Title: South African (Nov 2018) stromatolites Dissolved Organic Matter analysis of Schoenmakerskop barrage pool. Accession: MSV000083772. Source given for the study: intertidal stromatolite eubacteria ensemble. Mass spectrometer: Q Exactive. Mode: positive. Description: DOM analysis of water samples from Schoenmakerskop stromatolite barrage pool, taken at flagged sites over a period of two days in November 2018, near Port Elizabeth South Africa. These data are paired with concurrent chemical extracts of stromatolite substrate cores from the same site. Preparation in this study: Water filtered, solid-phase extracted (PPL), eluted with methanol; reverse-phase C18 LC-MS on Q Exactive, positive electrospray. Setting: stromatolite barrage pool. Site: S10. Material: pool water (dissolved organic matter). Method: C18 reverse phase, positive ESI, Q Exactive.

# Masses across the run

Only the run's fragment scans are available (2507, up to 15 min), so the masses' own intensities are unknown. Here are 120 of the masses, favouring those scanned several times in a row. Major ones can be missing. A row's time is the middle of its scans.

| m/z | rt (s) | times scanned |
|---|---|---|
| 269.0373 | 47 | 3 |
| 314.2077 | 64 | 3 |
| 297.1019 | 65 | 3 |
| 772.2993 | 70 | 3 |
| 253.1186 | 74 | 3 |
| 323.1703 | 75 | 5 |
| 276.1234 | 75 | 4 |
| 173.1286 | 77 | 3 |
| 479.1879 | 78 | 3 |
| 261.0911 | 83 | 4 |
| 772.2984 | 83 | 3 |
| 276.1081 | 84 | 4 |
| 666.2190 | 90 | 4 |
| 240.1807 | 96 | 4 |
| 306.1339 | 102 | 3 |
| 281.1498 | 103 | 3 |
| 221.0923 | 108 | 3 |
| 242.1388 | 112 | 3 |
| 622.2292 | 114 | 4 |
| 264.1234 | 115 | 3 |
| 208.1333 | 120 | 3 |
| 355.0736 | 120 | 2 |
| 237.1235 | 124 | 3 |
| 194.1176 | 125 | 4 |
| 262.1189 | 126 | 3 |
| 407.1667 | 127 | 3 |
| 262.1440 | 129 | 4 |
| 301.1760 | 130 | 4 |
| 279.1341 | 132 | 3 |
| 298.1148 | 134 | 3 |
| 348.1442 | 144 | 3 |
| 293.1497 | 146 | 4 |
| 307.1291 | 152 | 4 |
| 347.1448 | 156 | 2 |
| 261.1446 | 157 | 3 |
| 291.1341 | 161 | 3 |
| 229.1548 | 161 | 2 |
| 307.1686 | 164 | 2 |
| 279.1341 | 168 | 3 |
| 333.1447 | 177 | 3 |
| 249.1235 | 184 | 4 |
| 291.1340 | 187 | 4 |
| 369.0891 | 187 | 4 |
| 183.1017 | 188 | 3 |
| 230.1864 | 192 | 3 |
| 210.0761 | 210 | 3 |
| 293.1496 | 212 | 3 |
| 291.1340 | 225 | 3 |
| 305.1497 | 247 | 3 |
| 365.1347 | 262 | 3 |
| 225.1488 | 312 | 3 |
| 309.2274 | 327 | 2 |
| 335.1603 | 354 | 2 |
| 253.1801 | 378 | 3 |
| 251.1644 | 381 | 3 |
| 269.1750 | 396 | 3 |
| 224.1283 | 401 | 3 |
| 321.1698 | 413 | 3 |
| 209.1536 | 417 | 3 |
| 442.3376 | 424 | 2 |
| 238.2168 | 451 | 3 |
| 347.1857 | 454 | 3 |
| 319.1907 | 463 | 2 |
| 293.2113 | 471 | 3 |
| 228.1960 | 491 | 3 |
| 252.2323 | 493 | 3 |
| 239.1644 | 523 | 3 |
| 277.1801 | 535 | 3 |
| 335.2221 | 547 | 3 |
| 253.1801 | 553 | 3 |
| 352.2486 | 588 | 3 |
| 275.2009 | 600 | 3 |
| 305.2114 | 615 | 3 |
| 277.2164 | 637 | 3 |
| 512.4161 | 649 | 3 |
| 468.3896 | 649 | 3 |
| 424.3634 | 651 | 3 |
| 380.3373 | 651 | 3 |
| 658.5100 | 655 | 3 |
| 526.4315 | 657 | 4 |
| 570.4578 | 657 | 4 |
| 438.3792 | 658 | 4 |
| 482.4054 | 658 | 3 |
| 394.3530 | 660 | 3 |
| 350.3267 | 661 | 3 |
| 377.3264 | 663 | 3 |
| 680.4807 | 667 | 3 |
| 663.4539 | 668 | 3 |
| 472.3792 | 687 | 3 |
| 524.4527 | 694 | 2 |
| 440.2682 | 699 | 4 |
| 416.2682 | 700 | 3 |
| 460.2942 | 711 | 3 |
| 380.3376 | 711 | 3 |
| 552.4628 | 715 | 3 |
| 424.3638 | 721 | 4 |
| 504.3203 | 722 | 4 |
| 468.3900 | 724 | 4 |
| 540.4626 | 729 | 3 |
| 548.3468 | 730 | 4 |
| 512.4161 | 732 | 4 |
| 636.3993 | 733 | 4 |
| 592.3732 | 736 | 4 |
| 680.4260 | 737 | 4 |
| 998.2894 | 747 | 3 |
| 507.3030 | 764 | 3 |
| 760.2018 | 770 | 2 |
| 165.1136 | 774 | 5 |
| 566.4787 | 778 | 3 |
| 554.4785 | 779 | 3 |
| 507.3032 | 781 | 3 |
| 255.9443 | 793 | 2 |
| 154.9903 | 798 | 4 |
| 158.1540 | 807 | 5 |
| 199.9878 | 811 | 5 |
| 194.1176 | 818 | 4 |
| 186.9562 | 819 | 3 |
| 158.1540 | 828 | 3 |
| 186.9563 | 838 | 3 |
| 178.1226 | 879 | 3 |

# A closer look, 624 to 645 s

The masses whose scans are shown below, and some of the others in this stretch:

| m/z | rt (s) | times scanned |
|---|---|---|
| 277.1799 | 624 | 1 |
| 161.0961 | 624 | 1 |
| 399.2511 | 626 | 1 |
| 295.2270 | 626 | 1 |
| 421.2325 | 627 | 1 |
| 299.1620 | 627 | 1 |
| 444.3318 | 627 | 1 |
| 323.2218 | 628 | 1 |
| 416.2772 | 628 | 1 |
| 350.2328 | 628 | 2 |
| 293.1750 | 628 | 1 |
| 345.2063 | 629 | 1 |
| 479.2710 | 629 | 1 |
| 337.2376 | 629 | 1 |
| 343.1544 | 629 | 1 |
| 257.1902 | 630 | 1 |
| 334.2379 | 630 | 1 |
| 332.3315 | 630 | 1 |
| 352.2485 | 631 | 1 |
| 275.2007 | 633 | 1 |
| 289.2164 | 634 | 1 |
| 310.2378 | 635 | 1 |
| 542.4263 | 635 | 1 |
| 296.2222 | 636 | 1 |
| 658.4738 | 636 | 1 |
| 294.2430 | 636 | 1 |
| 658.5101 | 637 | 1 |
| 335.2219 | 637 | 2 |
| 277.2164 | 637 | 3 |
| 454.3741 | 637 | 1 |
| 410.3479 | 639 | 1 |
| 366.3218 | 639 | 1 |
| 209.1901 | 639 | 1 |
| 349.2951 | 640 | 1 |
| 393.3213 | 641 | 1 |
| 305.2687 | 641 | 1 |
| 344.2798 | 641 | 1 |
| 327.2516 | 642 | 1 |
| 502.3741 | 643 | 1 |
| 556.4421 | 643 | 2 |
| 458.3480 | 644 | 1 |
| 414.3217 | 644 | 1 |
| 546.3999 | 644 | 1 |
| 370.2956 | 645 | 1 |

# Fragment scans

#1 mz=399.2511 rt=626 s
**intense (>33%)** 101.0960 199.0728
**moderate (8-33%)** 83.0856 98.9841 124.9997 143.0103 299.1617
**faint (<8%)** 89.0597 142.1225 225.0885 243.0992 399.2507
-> [M+H]+, C18H39O7P, CCCCOCCOP(=O)(OCCOCCCC)OCCOCCCC, Tri(butoxyethyl)phosphate [level 2]. Belongs to Organic phosphoric acids and derivatives.
Peak assignments: 399.2507 C18H40O7P+ (precursor) | 299.1617 C12H28O6P+ | 243.0992 C8H20O6P+ | 225.0885 C8H18O5P+ | 199.0728 C6H16O5P+ | 143.0103 C2H8O5P+ | 124.9997 C2H6O4P+ | 101.0960 C6H13O+ | 98.9841 H4O4P+ | 83.0856 C6H11+

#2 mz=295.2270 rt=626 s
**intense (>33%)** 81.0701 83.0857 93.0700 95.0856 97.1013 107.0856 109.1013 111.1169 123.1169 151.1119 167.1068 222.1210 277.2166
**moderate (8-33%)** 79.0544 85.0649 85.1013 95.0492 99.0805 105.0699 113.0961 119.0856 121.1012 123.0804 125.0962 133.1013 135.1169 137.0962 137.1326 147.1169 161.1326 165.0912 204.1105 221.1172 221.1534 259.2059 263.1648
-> The ion is C18H31O3+.
Peak assignments: 277.2166 C18H29O2+ | 259.2059 C18H27O+ | 221.1534 C14H21O2+ | 167.1068 C10H15O2+ | 165.0912 C10H13O2+ | 161.1326 C12H17+ | 151.1119 C10H15O+ | 147.1169 C11H15+ | 137.1326 C10H17+ | 137.0962 C9H13O+ | 135.1169 C10H15+ | 133.1013 C10H13+ | 125.0962 C8H13O+ | 123.1169 C9H15+ | 123.0804 C8H11O+ | 119.0856 C9H11+ | 113.0961 C7H13O+ | 111.1169 C8H15+ | 109.1013 C8H13+ | 107.0856 C8H11+ | 105.0699 C8H9+ | 99.0805 C6H11O+ | 97.1013 C7H13+ | 95.0856 C7H11+ | 95.0492 C6H7O+ | 93.0700 C7H9+ | 85.1013 C6H13+ | 85.0649 C5H9O+ | 83.0857 C6H11+ | 81.0701 C6H9+ | 79.0544 C6H7+

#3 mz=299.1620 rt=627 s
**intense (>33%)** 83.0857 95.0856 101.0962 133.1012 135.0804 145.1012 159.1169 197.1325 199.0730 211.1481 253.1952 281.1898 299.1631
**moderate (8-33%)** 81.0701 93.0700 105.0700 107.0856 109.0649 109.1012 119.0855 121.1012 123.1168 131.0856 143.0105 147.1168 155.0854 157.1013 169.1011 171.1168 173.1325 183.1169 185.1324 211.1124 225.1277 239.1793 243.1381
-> The ion is C17H24NaO3+. Another ion of the same compound would help confirm this.
Peak assignments: 299.1631 C17H24NaO3+ (precursor) | 243.1381 C16H19O2+ | 225.1277 C16H17O+ | 211.1481 C16H19+ | 211.1124 C15H15O+ | 199.0730 C11H12NaO2+ | 197.1325 C15H17+ | 185.1324 C14H17+ | 183.1169 C14H15+ | 173.1325 C13H17+ | 171.1168 C13H15+ | 169.1011 C13H13+ | 159.1169 C12H15+ | 157.1013 C12H13+ | 155.0854 C12H11+ | 147.1168 C11H15+ | 145.1012 C11H13+ | 143.0105 C7H4NaO2+ | 135.0804 C9H11O+ | 133.1012 C10H13+ | 131.0856 C10H11+ | 123.1168 C9H15+ | 119.0855 C9H11+ | 109.1012 C8H13+ | 109.0649 C7H9O+ | 107.0856 C8H11+ | 105.0700 C8H9+ | 101.0962 C6H13O+ | 95.0856 C7H11+ | 93.0700 C7H9+ | 83.0857 C6H11+ | 81.0701 C6H9+

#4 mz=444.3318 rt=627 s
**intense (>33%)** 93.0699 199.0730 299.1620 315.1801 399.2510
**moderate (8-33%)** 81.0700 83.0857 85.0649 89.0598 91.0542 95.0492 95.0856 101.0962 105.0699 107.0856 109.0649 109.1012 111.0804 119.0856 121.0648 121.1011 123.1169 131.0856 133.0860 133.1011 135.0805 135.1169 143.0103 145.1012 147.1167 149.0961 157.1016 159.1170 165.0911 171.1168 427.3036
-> The ion is C24H46NO6+.
Peak assignments: 315.1801 C16H27O6+ | 171.1168 C13H15+ | 165.0911 C10H13O2+ | 159.1170 C12H15+ | 157.1016 C12H13+ | 149.0961 C10H13O+ | 147.1167 C11H15+ | 145.1012 C11H13+ | 135.1169 C10H15+ | 135.0805 C9H11O+ | 133.1011 C10H13+ | 131.0856 C10H11+ | 123.1169 C9H15+ | 121.0648 C8H9O+ | 119.0856 C9H11+ | 111.0804 C7H11O+ | 109.1012 C8H13+ | 109.0649 C7H9O+ | 107.0856 C8H11+ | 105.0699 C8H9+ | 101.0962 C6H13O+ | 95.0856 C7H11+ | 95.0492 C6H7O+ | 93.0699 C7H9+ | 91.0542 C7H7+ | 85.0649 C5H9O+ | 83.0857 C6H11+ | 81.0700 C6H9+

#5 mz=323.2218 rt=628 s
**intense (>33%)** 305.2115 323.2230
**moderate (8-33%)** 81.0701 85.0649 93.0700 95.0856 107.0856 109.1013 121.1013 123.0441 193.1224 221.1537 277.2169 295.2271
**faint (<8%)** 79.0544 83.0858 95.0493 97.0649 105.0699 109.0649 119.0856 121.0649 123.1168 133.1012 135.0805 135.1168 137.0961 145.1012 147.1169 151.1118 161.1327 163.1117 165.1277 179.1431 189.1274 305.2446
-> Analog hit: 6-Oxocativic acid | CC1=CC(=O)C2C(C)(C)CCCC2(C)C1CCC(C)CC(=O)O | [M+H]+ | delta +1.9793 | +O -CH2. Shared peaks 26, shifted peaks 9. So [M+H]+ of C19H30O4. The scaffold is a hypothesis.
Peak assignments: 323.2230 C19H31O4+ (precursor) | 305.2115 C19H29O3+ | 277.2169 C18H29O2+ | 221.1537 C14H21O2+ | 193.1224 C12H17O2+ | 189.1274 C13H17O+ | 179.1431 C12H19O+ | 165.1277 C11H17O+ | 163.1117 C11H15O+ | 161.1327 C12H17+ | 151.1118 C10H15O+ | 147.1169 C11H15+ | 145.1012 C11H13+ | 137.0961 C9H13O+ | 135.1168 C10H15+ | 135.0805 C9H11O+ | 133.1012 C10H13+ | 123.1168 C9H15+ | 123.0441 C7H7O2+ | 121.0649 C8H9O+ | 119.0856 C9H11+ | 109.1013 C8H13+ | 109.0649 C7H9O+ | 107.0856 C8H11+ | 105.0699 C8H9+ | 97.0649 C6H9O+ | 95.0856 C7H11+ | 95.0493 C6H7O+ | 93.0700 C7H9+ | 85.0649 C5H9O+ | 83.0858 C6H11+ | 81.0701 C6H9+ | 79.0544 C6H7+

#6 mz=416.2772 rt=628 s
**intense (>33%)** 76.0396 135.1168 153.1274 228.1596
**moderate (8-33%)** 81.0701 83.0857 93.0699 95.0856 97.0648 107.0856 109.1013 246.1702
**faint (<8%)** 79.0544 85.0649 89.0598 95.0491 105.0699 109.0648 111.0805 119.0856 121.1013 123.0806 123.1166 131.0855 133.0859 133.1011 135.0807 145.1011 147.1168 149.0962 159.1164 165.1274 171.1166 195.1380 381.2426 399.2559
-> Comes out with scan 1, and the two masses fit one molecule, C18H39O7P, as [M+H]+ there and [M+NH4]+ here. The ion is then C18H43NO7P+.
Peak assignments: 228.1596 C12H22NO3+ | 195.1380 C12H19O2+ | 165.1274 C11H17O+ | 159.1164 C12H15+ | 153.1274 C10H17O+ | 149.0962 C10H13O+ | 147.1168 C11H15+ | 145.1011 C11H13+ | 135.1168 C10H15+ | 135.0807 C9H11O+ | 133.1011 C10H13+ | 133.0859 C6H13O3+ | 123.1166 C9H15+ | 123.0806 C8H11O+ | 119.0856 C9H11+ | 111.0805 C7H11O+ | 109.1013 C8H13+ | 109.0648 C7H9O+ | 107.0856 C8H11+ | 105.0699 C8H9+ | 97.0648 C6H9O+ | 95.0856 C7H11+ | 95.0491 C6H7O+ | 93.0699 C7H9+ | 89.0598 C4H9O2+ | 85.0649 C5H9O+ | 83.0857 C6H11+ | 81.0701 C6H9+ | 79.0544 C6H7+

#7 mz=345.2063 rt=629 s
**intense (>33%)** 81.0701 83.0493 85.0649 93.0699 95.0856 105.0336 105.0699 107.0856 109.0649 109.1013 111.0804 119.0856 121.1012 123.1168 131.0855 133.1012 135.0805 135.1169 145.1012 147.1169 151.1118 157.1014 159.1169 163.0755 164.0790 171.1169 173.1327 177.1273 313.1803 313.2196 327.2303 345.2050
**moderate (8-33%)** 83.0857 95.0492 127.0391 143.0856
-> The ion is C21H29O4+.
Peak assignments: 345.2050 C21H29O4+ (precursor) | 313.1803 C20H25O3+ | 177.1273 C12H17O+ | 173.1327 C13H17+ | 171.1169 C13H15+ | 163.0755 C10H11O2+ | 159.1169 C12H15+ | 157.1014 C12H13+ | 151.1118 C10H15O+ | 147.1169 C11H15+ | 145.1012 C11H13+ | 143.0856 C11H11+ | 135.1169 C10H15+ | 135.0805 C9H11O+ | 133.1012 C10H13+ | 131.0855 C10H11+ | 127.0391 C6H7O3+ | 123.1168 C9H15+ | 119.0856 C9H11+ | 111.0804 C7H11O+ | 109.1013 C8H13+ | 109.0649 C7H9O+ | 107.0856 C8H11+ | 105.0699 C8H9+ | 105.0336 C7H5O+ | 95.0856 C7H11+ | 95.0492 C6H7O+ | 93.0699 C7H9+ | 85.0649 C5H9O+ | 83.0857 C6H11+ | 83.0493 C5H7O+ | 81.0701 C6H9+

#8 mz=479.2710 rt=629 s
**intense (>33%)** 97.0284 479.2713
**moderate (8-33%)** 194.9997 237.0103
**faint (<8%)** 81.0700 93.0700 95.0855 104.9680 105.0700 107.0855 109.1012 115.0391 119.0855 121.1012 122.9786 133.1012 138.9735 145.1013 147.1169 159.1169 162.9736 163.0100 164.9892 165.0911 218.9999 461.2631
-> Formula candidates: C30H40O3P+ 0.35; C20H39N4O9+ 0.22. Fragments with one fitting formula: 97.0284 C5H5O2+.

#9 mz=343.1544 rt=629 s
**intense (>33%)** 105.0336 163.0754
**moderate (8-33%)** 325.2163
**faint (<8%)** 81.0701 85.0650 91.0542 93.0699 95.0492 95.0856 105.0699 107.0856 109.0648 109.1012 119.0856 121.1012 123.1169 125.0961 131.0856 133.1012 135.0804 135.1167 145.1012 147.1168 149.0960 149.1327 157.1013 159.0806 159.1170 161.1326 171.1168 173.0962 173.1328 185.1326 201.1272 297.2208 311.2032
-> The ion is C20H23O5+. Class: Benzene and substituted derivatives.
Peak assignments: 163.0754 C10H11O2+ | 159.1170 C12H15+ | 147.1168 C11H15+ | 145.1012 C11H13+ | 133.1012 C10H13+ | 119.0856 C9H11+ | 109.1012 C8H13+ | 107.0856 C8H11+ | 105.0699 C8H9+ | 105.0336 C7H5O+ | 95.0856 C7H11+ | 93.0699 C7H9+ | 81.0701 C6H9+

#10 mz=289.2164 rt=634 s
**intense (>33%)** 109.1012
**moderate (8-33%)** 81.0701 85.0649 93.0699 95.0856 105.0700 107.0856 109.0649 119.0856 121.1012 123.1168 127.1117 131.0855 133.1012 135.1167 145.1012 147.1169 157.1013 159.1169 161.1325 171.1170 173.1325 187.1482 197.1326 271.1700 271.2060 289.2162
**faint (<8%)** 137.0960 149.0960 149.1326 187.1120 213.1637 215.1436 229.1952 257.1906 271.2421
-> The ion is C19H29O2+.
Peak assignments: 289.2162 C19H29O2+ (precursor) | 271.2060 C19H27O+ | 257.1906 C18H25O+ | 229.1952 C17H25+ | 215.1436 C15H19O+ | 213.1637 C16H21+ | 187.1482 C14H19+ | 187.1120 C13H15O+ | 173.1325 C13H17+ | 171.1170 C13H15+ | 161.1325 C12H17+ | 159.1169 C12H15+ | 157.1013 C12H13+ | 149.1326 C11H17+ | 149.0960 C10H13O+ | 147.1169 C11H15+ | 145.1012 C11H13+ | 137.0960 C9H13O+ | 135.1167 C10H15+ | 133.1012 C10H13+ | 131.0855 C10H11+ | 127.1117 C8H15O+ | 123.1168 C9H15+ | 119.0856 C9H11+ | 109.1012 C8H13+ | 109.0649 C7H9O+ | 107.0856 C8H11+ | 105.0700 C8H9+ | 95.0856 C7H11+ | 93.0699 C7H9+ | 85.0649 C5H9O+ | 81.0701 C6H9+

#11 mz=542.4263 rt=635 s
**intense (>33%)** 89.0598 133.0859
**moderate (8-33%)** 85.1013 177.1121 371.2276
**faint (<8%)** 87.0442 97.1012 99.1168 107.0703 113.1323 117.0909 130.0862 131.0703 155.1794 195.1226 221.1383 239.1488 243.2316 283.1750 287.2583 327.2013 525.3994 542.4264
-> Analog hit: Polidocanol | CCCCCCCCCCCCOCCOCCOCCOCCOCCOCCOCCOCCOCCO | [M+NH4]+ | delta -58.0419 | -C3H6O. 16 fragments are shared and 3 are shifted. Formula C27H56O9, [M+NH4]+. The link is tentative.
Peak assignments: 542.4264 C27H60NO9+ (precursor) | 525.3994 C27H57O9+ | 371.2276 C16H35O9+ | 327.2013 C14H31O8+ | 283.1750 C12H27O7+ | 243.2316 C15H31O2+ | 239.1488 C10H23O6+ | 221.1383 C10H21O5+ | 195.1226 C8H19O5+ | 177.1121 C8H17O4+ | 155.1794 C11H23+ | 133.0859 C6H13O3+ | 131.0703 C6H11O3+ | 117.0909 C6H13O2+ | 113.1323 C8H17+ | 107.0703 C4H11O3+ | 99.1168 C7H15+ | 97.1012 C7H13+ | 89.0598 C4H9O2+ | 87.0442 C4H7O2+ | 85.1013 C6H13+

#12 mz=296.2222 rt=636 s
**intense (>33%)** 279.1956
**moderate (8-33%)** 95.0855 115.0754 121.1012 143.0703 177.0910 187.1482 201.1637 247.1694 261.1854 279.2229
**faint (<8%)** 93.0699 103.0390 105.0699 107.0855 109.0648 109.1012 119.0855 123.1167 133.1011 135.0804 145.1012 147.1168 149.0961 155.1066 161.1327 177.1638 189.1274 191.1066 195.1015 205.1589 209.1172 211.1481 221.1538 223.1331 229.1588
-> The ion is C17H30NO3+.
Peak assignments: 279.1956 C17H27O3+ | 261.1854 C17H25O2+ | 247.1694 C16H23O2+ | 229.1588 C16H21O+ | 223.1331 C13H19O3+ | 221.1538 C14H21O2+ | 209.1172 C12H17O3+ | 205.1589 C14H21O+ | 201.1637 C15H21+ | 195.1015 C11H15O3+ | 187.1482 C14H19+ | 177.1638 C13H21+ | 149.0961 C10H13O+ | 147.1168 C11H15+ | 143.0703 C7H11O3+ | 135.0804 C9H11O+ | 123.1167 C9H15+ | 115.0754 C6H11O2+ | 109.1012 C8H13+ | 107.0855 C8H11+ | 95.0855 C7H11+

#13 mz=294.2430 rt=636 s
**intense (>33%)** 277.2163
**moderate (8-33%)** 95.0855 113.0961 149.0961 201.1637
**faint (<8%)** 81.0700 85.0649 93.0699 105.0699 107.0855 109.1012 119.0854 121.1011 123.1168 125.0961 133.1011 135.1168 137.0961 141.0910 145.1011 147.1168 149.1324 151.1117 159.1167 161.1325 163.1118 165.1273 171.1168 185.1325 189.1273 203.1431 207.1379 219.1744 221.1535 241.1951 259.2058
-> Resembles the [M+NH4]+ spectrum of 5-(1,2,4a,5-tetramethyl-7-oxo-3,4,8,8a-tetrahydro-2H-naphthalen-1-yl)-3-methylpentanoic acid (CC1=CC(=O)CC2C1(C)CCC(C)C2(C)CCC(C)CC(=O)O, m/z 338.2690); the precursor differs by -C2H4O. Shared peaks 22, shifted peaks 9. Likely C18H28O2, observed as [M+NH4]+. The scaffold is a hypothesis.
Peak assignments: 277.2163 C18H29O2+ | 259.2058 C18H27O+ | 241.1951 C18H25+ | 221.1535 C14H21O2+ | 207.1379 C13H19O2+ | 201.1637 C15H21+ | 165.1273 C11H17O+ | 163.1118 C11H15O+ | 161.1325 C12H17+ | 159.1167 C12H15+ | 149.0961 C10H13O+ | 147.1168 C11H15+ | 145.1011 C11H13+ | 137.0961 C9H13O+ | 135.1168 C10H15+ | 133.1011 C10H13+ | 123.1168 C9H15+ | 119.0854 C9H11+ | 109.1012 C8H13+ | 107.0855 C8H11+ | 105.0699 C8H9+ | 95.0855 C7H11+ | 93.0699 C7H9+ | 81.0700 C6H9+

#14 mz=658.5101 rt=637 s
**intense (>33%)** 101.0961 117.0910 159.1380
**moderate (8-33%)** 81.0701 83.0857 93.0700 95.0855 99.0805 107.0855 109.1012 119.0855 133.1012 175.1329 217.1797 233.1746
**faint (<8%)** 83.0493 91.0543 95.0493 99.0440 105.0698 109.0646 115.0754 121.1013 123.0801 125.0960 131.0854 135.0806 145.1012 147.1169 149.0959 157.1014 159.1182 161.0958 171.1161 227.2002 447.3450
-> C33H72NO11+; most likely C33H68O11 as [M+NH4]+. No structure assigned. Class: Organooxygen compounds.
Possible structures for C33H68O11 [M+NH4]+ (probability): CCCOC(C)COC(C)COC(C)COC(C)COC(C)COC(C)COC(C)COC(C)COC(C)COC(C)CO 0.16 | CC(O)COC(C)COC(C)COC(C)COC(C)COC(C)COC(C)COC(C)COC(C)COC(C)COC(C)C (in silico) 0.12 | other 0.72
Peak assignments: 233.1746 C12H25O4+ | 227.2002 C14H27O2+ | 217.1797 C12H25O3+ | 175.1329 C9H19O3+ | 171.1161 C13H15+ | 161.0958 C11H13O+ | 159.1380 C9H19O2+ | 157.1014 C12H13+ | 149.0959 C10H13O+ | 147.1169 C11H15+ | 145.1012 C11H13+ | 135.0806 C9H11O+ | 133.1012 C10H13+ | 131.0854 C10H11+ | 125.0960 C8H13O+ | 123.0801 C8H11O+ | 119.0855 C9H11+ | 117.0910 C6H13O2+ | 115.0754 C6H11O2+ | 109.1012 C8H13+ | 109.0646 C7H9O+ | 107.0855 C8H11+ | 105.0698 C8H9+ | 101.0961 C6H13O+ | 99.0805 C6H11O+ | 99.0440 C5H7O2+ | 95.0855 C7H11+ | 95.0493 C6H7O+ | 93.0700 C7H9+ | 91.0543 C7H7+ | 83.0857 C6H11+ | 83.0493 C5H7O+ | 81.0701 C6H9+

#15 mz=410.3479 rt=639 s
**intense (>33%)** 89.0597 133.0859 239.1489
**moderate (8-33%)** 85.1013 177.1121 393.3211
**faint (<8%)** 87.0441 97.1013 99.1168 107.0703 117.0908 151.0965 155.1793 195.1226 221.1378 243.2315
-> Tentatively 2-[2-[2-[2-(2-undecoxyethoxy)ethoxy]ethoxy]ethoxy]ethanol, CCCCCCCCCCCOCCOCCOCCOCCOCCO or a related isomer (C21H44O6, [M+NH4]+). Class: Organooxygen compounds.
Peak assignments: 393.3211 C21H45O6+ | 239.1489 C10H23O6+ | 195.1226 C8H19O5+ | 151.0965 C6H15O4+ | 85.1013 C6H13+

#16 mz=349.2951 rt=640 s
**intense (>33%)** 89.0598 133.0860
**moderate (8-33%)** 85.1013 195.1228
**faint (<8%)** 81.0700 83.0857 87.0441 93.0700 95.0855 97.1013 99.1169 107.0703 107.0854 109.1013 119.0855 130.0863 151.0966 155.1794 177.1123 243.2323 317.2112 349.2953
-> C19H41O5+; most likely C19H40O5 as [M+H]+. No structure assigned. Class: Organooxygen compounds.
Possible structures for C19H40O5 [M+H]+ (probability): 2-[2-[2-(2-undecoxyethoxy)ethoxy]ethoxy]ethanol, CCCCCCCCCCCOCCOCCOCCOCCO 0.43 | 2-[2-[2-[2-(3-methyldecoxy)ethoxy]ethoxy]ethoxy]ethanol, CCCCCCCC(C)CCOCCOCCOCCOCCO 0.06 | 2-[2-[2-[2-(2-methyldecoxy)ethoxy]ethoxy]ethoxy]ethanol, CCCCCCCCC(C)COCCOCCOCCOCCO 0.05 | 2-[2-[2-[2-(9-methyldecoxy)ethoxy]ethoxy]ethoxy]ethanol, CC(C)CCCCCCCCOCCOCCOCCOCCO 0.04 | 2-[2-[2-[2-(4-methyldecoxy)ethoxy]ethoxy]ethoxy]ethanol, CCCCCCC(C)CCCOCCOCCOCCOCCO 0.03 | other 0.39
Peak assignments: 349.2953 C19H41O5+ (precursor) | 195.1228 C8H19O5+ | 151.0966 C6H15O4+ | 107.0703 C4H11O3+ | 85.1013 C6H13+

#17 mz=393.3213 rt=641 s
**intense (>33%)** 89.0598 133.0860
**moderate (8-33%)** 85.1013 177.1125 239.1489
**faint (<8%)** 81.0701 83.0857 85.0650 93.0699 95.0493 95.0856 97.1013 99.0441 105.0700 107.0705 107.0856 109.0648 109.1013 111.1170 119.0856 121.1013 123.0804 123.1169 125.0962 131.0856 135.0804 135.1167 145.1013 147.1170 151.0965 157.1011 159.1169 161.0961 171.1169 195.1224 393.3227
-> Comes out with scan 15, and together they fit one molecule, C21H44O6, as [M+NH4]+ there and [M+H]+ here. That would make the ion C21H45O6+.
Possible structures for C21H44O6 [M+H]+ (probability): 2-[2-[2-[2-(2-undecoxyethoxy)ethoxy]ethoxy]ethoxy]ethanol, CCCCCCCCCCCOCCOCCOCCOCCOCCO 0.51 | CCCCCCCCC(C)COCCOCCOCCOCCOCCO 0.04 | CCCCCCCC(C)CCOCCOCCOCCOCCOCCO 0.03 | CCCCCCC(C)CCCOCCOCCOCCOCCOCCO 0.03 | other 0.39
Peak assignments: 393.3227 C21H45O6+ (precursor) | 239.1489 C10H23O6+ | 195.1224 C8H19O5+ | 159.1169 C12H15+ | 157.1011 C12H13+ | 151.0965 C6H15O4+ | 147.1170 C11H15+ | 145.1013 C11H13+ | 135.0804 C9H11O+ | 123.1169 C9H15+ | 119.0856 C9H11+ | 109.1013 C8H13+ | 109.0648 C7H9O+ | 107.0856 C8H11+ | 105.0700 C8H9+ | 95.0856 C7H11+ | 93.0699 C7H9+ | 85.1013 C6H13+ | 81.0701 C6H9+

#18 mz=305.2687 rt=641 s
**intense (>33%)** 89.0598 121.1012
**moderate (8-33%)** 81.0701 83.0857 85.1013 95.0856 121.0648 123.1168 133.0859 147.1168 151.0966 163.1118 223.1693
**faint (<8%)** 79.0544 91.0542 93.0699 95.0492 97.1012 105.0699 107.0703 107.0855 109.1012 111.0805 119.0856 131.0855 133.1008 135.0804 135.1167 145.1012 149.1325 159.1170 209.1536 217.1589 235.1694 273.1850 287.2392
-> Tentatively 2-[2-(2-undecoxyethoxy)ethoxy]ethanol, CCCCCCCCCCCOCCOCCOCCO or a related isomer (C17H36O4, [M+H]+). Class: Organooxygen compounds.
Peak assignments: 151.0966 C6H15O4+ | 147.1168 C11H15+ | 123.1168 C9H15+ | 119.0856 C9H11+ | 109.1012 C8H13+ | 107.0855 C8H11+ | 107.0703 C4H11O3+ | 105.0699 C8H9+ | 95.0856 C7H11+ | 95.0492 C6H7O+ | 93.0699 C7H9+ | 85.1013 C6H13+ | 83.0857 C6H11+ | 81.0701 C6H9+

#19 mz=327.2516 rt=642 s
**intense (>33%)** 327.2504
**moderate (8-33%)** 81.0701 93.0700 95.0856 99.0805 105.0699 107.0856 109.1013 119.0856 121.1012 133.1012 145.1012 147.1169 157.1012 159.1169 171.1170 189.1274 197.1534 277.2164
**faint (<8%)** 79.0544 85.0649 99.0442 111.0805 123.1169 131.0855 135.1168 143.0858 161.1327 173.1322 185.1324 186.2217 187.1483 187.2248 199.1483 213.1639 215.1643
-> Appears at about the same time as scan 18, and together they fit one molecule, C17H36O4, as [M+H]+ there and [M+Na]+ here. The ion is then C17H36NaO4+.
Peak assignments: 327.2504 C17H36NaO4+ (precursor) | 215.1643 C12H23O3+ | 161.1327 C12H17+ | 147.1169 C11H15+ | 135.1168 C10H15+ | 133.1012 C10H13+ | 123.1169 C9H15+ | 119.0856 C9H11+ | 111.0805 C7H11O+ | 109.1013 C8H13+ | 107.0856 C8H11+ | 105.0699 C8H9+ | 99.0805 C6H11O+ | 99.0442 C5H7O2+ | 95.0856 C7H11+ | 93.0700 C7H9+ | 85.0649 C5H9O+ | 81.0701 C6H9+ | 79.0544 C6H7+

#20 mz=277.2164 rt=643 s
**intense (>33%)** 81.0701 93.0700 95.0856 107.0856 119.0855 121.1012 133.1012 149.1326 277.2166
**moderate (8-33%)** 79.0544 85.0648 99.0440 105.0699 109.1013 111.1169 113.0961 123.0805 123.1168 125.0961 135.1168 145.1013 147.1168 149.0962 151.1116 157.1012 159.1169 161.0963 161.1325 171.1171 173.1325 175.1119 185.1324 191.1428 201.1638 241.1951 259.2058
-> Comes out with scan 13, and the two masses fit one molecule, C18H28O2, as [M+NH4]+ there and [M+H]+ here. The ion is then C18H29O2+.
Peak assignments: 277.2166 C18H29O2+ (precursor) | 259.2058 C18H27O+ | 241.1951 C18H25+ | 201.1638 C15H21+ | 191.1428 C13H19O+ | 175.1119 C12H15O+ | 173.1325 C13H17+ | 161.1325 C12H17+ | 161.0963 C11H13O+ | 159.1169 C12H15+ | 151.1116 C10H15O+ | 149.1326 C11H17+ | 149.0962 C10H13O+ | 147.1168 C11H15+ | 145.1013 C11H13+ | 135.1168 C10H15+ | 133.1012 C10H13+ | 125.0961 C8H13O+ | 123.1168 C9H15+ | 123.0805 C8H11O+ | 119.0855 C9H11+ | 113.0961 C7H13O+ | 111.1169 C8H15+ | 109.1013 C8H13+ | 107.0856 C8H11+ | 105.0699 C8H9+ | 99.0440 C5H7O2+ | 95.0856 C7H11+ | 93.0700 C7H9+ | 85.0648 C5H9O+ | 81.0701 C6H9+ | 79.0544 C6H7+

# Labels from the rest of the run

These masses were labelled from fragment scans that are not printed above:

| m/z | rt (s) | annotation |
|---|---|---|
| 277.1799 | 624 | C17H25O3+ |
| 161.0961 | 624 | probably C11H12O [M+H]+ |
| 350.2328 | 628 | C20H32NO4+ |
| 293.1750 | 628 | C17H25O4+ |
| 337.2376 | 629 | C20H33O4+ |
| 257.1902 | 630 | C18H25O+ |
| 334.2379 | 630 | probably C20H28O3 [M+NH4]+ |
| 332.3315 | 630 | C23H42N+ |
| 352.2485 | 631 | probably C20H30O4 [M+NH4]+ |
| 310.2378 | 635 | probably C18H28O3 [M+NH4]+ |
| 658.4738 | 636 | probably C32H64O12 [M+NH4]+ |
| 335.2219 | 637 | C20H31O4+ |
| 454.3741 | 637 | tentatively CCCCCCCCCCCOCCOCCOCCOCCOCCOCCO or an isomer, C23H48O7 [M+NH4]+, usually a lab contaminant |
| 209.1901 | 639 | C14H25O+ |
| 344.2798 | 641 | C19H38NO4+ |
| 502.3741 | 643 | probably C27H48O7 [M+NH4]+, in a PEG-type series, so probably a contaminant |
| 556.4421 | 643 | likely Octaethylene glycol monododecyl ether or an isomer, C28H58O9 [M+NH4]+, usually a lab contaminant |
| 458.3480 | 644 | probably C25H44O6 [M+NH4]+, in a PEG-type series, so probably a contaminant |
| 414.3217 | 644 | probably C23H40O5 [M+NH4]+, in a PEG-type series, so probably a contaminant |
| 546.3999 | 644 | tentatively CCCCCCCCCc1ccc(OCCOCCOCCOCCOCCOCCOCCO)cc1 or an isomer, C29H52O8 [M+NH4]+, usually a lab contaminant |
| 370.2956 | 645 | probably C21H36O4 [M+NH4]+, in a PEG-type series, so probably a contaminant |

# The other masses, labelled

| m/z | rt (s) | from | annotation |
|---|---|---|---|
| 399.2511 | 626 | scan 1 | putatively Tri(butoxyethyl)phosphate, C18H39O7P [M+H]+, usually a lab contaminant |
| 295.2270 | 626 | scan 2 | C18H31O3+ |
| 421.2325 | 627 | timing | probably [M+Na]+ of the molecule that gives 399.2511 (putatively Tri(butoxyethyl)phosphate), usually a lab contaminant |
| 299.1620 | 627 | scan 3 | probably C17H24NaO3+ |
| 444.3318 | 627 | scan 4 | C24H46NO6+ |
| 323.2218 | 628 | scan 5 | probably C19H30O4 [M+H]+ |
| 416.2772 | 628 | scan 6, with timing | probably [M+NH4]+ of the molecule that gives 399.2511 (putatively Tri(butoxyethyl)phosphate), usually a lab contaminant |
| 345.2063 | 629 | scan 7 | C21H29O4+ |
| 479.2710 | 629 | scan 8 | unknown |
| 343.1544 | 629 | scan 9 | C20H23O5+ |
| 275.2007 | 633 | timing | probably [M+H-H2O]+ of the molecule that gives 310.2378 (C18H28O3) |
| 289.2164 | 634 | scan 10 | C19H29O2+ |
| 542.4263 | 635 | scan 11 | probably C27H56O9 [M+NH4]+, in a PEG-type series, so probably a contaminant |
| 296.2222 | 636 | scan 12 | C17H30NO3+ |
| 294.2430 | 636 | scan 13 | probably C18H28O2 [M+NH4]+ |
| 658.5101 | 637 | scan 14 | probably C33H68O11 [M+NH4]+ |
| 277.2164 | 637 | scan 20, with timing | probably [M+H]+ of the molecule that gives 294.2430 (C18H28O2) |
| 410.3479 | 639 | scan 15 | tentatively 2-[2-[2-[2-(2-undecoxyethoxy)ethoxy]ethoxy]ethoxy]ethanol or an isomer, C21H44O6 [M+NH4]+, usually a lab contaminant |
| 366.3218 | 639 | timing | probably [M+NH4]+ of the molecule that gives 349.2951 (C19H40O5) |
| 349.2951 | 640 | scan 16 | probably C19H40O5 [M+H]+ |
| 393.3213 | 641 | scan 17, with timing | probably [M+H]+ of the molecule that gives 410.3479 (C21H44O6), usually a lab contaminant |
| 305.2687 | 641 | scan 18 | tentatively 2-[2-(2-undecoxyethoxy)ethoxy]ethanol or an isomer, C17H36O4 [M+H]+, usually a lab contaminant |
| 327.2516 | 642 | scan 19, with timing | probably [M+Na]+ of the molecule that gives 305.2687 (tentatively 2-[2-(2-undecoxyethoxy)ethoxy]ethanol or an isomer), usually a lab contaminant |

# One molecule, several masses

- At 626 s, 3 masses probably come from one molecule, putatively Tri(butoxyethyl)phosphate (C18H39O7P), usually a lab contaminant: 399.2511 [M+H]+, 421.2325 [M+Na]+ and 416.2772 [M+NH4]+.
- At 635 s, 2 masses probably come from one molecule, C18H28O3: 310.2378 [M+NH4]+ and 275.2007 [M+H-H2O]+.
- At 636 s, 2 masses probably come from one molecule, C18H28O2: 294.2430 [M+NH4]+ and 277.2164 [M+H]+.
- At 639 s, 2 masses probably come from one molecule, tentatively 2-[2-[2-[2-(2-undecoxyethoxy)ethoxy]ethoxy]ethoxy]ethanol or an isomer (C21H44O6), usually a lab contaminant: 410.3479 [M+NH4]+ and 393.3213 [M+H]+.
- At 640 s, 2 masses probably come from one molecule, C19H40O5: 349.2951 [M+H]+ and 366.3218 [M+NH4]+.
- At 641 s, 2 masses probably come from one molecule, tentatively 2-[2-(2-undecoxyethoxy)ethoxy]ethanol or an isomer (C17H36O4), usually a lab contaminant: 305.2687 [M+H]+ and 327.2516 [M+Na]+.